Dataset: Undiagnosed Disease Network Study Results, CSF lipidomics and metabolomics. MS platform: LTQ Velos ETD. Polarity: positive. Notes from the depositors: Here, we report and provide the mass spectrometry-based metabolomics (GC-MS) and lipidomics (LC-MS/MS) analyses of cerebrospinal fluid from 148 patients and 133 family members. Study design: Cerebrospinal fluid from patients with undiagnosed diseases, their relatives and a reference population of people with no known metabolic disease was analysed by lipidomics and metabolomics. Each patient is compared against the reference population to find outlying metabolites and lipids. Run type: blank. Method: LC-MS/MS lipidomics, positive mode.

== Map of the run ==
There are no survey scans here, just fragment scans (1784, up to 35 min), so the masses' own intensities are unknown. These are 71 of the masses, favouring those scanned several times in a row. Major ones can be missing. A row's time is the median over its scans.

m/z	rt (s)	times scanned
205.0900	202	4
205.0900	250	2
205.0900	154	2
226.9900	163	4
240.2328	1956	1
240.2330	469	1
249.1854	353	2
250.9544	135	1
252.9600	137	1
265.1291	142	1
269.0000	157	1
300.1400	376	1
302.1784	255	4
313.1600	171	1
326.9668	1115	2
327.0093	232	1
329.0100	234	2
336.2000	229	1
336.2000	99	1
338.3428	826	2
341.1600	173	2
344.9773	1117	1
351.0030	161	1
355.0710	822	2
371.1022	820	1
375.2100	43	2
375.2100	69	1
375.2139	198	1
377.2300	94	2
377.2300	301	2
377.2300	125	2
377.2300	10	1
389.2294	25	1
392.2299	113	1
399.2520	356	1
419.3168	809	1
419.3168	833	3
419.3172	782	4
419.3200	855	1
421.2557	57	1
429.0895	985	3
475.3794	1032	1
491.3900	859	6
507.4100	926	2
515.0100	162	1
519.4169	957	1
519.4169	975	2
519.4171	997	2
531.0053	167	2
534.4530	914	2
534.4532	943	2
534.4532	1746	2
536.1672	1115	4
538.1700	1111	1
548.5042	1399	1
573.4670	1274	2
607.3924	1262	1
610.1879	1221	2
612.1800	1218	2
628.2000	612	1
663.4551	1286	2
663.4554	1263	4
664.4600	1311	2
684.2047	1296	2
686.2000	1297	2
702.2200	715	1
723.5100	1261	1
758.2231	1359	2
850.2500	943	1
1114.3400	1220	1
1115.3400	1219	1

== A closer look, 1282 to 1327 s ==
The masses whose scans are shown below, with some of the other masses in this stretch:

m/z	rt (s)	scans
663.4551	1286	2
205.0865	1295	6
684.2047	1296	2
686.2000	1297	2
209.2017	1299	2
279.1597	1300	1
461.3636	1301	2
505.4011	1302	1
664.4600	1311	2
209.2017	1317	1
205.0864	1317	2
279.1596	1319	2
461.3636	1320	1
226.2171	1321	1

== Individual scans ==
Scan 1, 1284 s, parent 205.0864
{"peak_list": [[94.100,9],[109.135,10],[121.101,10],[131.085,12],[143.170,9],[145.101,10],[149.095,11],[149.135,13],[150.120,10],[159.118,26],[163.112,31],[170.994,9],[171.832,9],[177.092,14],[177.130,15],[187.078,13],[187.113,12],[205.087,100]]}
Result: Composition C12H13O3+; not identified further. This scan alone may not settle the call.

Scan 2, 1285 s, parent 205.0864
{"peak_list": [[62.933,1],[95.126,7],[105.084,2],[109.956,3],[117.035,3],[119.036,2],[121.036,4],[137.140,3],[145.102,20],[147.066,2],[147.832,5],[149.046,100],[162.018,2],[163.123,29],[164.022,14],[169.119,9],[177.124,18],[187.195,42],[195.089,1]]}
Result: Ion formula probably C12H13O3+. This scan alone may not settle the call. Much of the strong signal is not assigned to this ion.

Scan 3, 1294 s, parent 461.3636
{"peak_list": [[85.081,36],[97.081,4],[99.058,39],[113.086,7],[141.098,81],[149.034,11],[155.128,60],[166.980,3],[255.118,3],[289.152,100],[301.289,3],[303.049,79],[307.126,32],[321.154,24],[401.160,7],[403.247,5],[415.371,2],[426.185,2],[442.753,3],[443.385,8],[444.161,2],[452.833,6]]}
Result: Ion formula probably C29H49O4+. This scan alone may not settle the call. Much of the strong signal is not assigned to this ion.

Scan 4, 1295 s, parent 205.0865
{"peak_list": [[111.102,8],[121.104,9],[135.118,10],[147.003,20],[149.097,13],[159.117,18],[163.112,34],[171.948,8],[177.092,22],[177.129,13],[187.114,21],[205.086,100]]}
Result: Composition C12H13O3+; not identified further. This scan alone may not settle the call.

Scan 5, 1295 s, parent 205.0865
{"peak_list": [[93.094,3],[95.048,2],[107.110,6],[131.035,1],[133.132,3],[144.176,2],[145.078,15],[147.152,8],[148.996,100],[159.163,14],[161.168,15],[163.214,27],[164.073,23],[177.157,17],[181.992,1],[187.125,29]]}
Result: Ion formula probably C12H13O3+. This scan alone may not settle the call. Much of the strong signal is not assigned to this ion.

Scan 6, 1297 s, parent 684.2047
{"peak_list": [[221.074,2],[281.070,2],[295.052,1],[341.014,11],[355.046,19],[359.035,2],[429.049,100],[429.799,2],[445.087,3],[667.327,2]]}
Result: Likely siloxane background ion. This scan alone may not settle the call. Confidence 0.93.

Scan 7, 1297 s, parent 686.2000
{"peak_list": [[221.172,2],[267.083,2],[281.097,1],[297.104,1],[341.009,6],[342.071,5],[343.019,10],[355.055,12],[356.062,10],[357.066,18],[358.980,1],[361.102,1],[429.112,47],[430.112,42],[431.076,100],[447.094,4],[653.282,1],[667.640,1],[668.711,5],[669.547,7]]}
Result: Likely siloxane background ion. This scan alone may not settle the call. Confidence 0.93.

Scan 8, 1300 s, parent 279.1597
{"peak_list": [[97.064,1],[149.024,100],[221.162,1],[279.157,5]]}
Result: Likely formula C16H22O4 ([M+H]+, ion C16H23O4+). Confidence 0.88. Likely class: Benzene and substituted derivatives.
Structure candidates for C16H22O4 [M+H]+, most likely first: Diisobutyl phthalate, CC(C)COC(=O)c1ccccc1C(=O)OCC(C)C (26%); Octyl hydrogen phthalate, CCCCCCCCOC(=O)c1ccccc1C(=O)O (5%); Dibutyl phthalate, CCCCOC(=O)c1ccccc1C(=O)OCCCC (4%); other (65%)
Fragment ions: 149.024 = C8H5O3+; 279.157 = C16H23O4+ (precursor)

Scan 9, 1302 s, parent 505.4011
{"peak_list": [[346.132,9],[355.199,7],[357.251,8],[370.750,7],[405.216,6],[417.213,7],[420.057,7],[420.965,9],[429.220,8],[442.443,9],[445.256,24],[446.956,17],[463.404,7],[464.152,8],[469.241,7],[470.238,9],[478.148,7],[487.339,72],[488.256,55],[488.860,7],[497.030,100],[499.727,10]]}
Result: Ion formula probably C30H53N2O4+. This scan alone may not settle the call.

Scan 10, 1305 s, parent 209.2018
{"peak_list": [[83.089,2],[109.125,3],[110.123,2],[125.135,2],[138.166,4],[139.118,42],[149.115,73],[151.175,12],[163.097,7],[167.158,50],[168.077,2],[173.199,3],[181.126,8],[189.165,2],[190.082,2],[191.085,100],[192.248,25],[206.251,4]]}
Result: Composition C13H25N2+; not identified further. This scan alone may not settle the call.

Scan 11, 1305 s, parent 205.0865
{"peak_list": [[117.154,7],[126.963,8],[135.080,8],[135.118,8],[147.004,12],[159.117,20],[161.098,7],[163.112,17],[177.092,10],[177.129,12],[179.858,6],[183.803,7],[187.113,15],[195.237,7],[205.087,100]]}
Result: Ion formula probably C12H13O3+. This scan alone may not settle the call.

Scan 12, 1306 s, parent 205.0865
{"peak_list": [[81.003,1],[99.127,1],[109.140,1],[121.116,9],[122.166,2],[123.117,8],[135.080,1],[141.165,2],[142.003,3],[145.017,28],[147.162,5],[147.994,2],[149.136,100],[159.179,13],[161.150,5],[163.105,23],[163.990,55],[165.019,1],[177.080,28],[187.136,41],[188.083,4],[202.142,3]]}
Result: Ion formula probably C12H13O3+. This scan alone may not settle the call. Much of the strong signal is not assigned to this ion.

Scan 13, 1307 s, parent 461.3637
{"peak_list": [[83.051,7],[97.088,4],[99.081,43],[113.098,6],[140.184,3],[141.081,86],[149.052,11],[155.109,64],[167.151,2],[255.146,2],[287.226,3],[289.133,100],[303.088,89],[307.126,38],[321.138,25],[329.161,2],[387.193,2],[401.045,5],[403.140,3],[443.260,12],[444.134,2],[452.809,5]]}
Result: Ion formula probably C29H49O4+. This scan alone may not settle the call. Much of the strong signal is not assigned to this ion.

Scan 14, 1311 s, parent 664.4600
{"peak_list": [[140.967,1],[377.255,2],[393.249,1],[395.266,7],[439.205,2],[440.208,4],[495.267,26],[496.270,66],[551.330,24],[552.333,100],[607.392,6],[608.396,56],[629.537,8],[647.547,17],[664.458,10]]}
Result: [M+H]+ of C42H63O4P; best candidate, uncertain: Tris(2,4-di-tert-butylphenyl)phosphate, CC(C)(C)c1ccc(OP(=O)(Oc2ccc(C(C)(C)C)cc2C(C)(C)C)Oc2ccc(C(C)(C)C)cc2C(C)(C)C)c(C(C)(C)C)c1. The selected precursor is its M+1 isotope peak. Confidence 0.60.

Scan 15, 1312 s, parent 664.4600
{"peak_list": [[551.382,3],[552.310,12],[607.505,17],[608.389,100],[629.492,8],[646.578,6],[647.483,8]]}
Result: Ion formula probably C42H64O4P+. The selected precursor is its M+1 isotope peak.

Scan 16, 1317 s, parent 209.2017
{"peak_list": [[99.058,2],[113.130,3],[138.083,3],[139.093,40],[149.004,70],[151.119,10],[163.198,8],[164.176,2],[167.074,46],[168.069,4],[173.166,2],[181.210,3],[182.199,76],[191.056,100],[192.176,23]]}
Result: Composition C13H25N2+; not identified further. This scan alone may not settle the call.

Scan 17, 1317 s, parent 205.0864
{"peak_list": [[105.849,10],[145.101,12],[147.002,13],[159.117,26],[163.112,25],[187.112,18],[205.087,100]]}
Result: Ion formula probably C12H13O3+. This scan alone may not settle the call.

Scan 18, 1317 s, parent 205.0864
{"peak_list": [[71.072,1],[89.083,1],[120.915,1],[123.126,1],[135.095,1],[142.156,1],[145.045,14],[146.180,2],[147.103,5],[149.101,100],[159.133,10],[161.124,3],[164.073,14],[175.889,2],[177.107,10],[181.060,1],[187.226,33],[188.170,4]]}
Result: Ion formula probably C12H13O3+. This scan alone may not settle the call. Much of the strong signal is not assigned to this ion.

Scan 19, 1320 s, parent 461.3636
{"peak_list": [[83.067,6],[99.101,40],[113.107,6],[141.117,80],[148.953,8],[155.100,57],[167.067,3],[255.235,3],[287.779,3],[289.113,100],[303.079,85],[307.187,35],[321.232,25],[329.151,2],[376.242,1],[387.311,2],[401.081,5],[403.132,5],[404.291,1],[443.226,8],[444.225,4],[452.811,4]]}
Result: Ion formula probably C29H49O4+. This scan alone may not settle the call. Much of the strong signal is not assigned to this ion.

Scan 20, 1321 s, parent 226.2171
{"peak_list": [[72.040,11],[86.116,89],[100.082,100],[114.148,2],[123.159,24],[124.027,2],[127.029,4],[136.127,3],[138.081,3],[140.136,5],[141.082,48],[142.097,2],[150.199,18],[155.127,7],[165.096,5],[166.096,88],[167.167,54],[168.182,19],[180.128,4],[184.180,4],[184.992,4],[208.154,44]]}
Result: Ion formula probably C14H28NO+. This scan alone may not settle the call.

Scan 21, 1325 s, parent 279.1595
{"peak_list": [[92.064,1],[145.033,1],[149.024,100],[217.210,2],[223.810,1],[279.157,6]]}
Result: Likely formula C16H22O4 ([M+H]+, ion C16H23O4+). Confidence 0.84. Likely class: Benzene and substituted derivatives.
Structure candidates for C16H22O4 [M+H]+, most likely first: Diisobutyl phthalate, CC(C)COC(=O)c1ccccc1C(=O)OCC(C)C (26%); Octyl hydrogen phthalate, CCCCCCCCOC(=O)c1ccccc1C(=O)O (6%); Dibutyl phthalate, CCCCOC(=O)c1ccccc1C(=O)OCCCC (5%); other (63%)
Fragment ions: 149.024 = C8H5O3+; 279.157 = C16H23O4+ (precursor)

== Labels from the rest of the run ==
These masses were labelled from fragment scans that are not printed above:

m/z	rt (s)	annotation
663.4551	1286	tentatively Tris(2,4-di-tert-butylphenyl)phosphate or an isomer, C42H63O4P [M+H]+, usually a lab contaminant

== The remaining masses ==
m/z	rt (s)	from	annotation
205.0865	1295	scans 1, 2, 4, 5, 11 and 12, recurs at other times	probably C12H13O3+ (perhaps background, or a peak's tail)
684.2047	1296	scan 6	probably a siloxane background ion
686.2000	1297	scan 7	probably a siloxane background ion
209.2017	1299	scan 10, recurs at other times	probably C13H25N2+ (perhaps background, or a peak's tail)
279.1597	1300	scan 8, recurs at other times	probably C16H22O4 [M+H]+ (perhaps background, or a peak's tail)
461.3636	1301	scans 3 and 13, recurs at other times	tentatively C29H49O4+ (the spectrum may be mixed) (perhaps background, or a peak's tail)
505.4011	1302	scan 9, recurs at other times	tentatively C30H53N2O4+ (perhaps background, or a peak's tail)
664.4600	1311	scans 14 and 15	perhaps an isotope peak of C42H64O4P+
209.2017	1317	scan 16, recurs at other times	probably C13H25N2+ (perhaps background, or a peak's tail)
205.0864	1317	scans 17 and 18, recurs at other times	tentatively C12H13O3+ (perhaps background, or a peak's tail)
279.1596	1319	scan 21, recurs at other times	probably C16H22O4 [M+H]+ (perhaps background, or a peak's tail)
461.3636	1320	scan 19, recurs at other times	tentatively C29H49O4+ (the spectrum may be mixed) (perhaps background, or a peak's tail)
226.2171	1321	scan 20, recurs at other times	tentatively C14H28NO+ (perhaps background, or a peak's tail)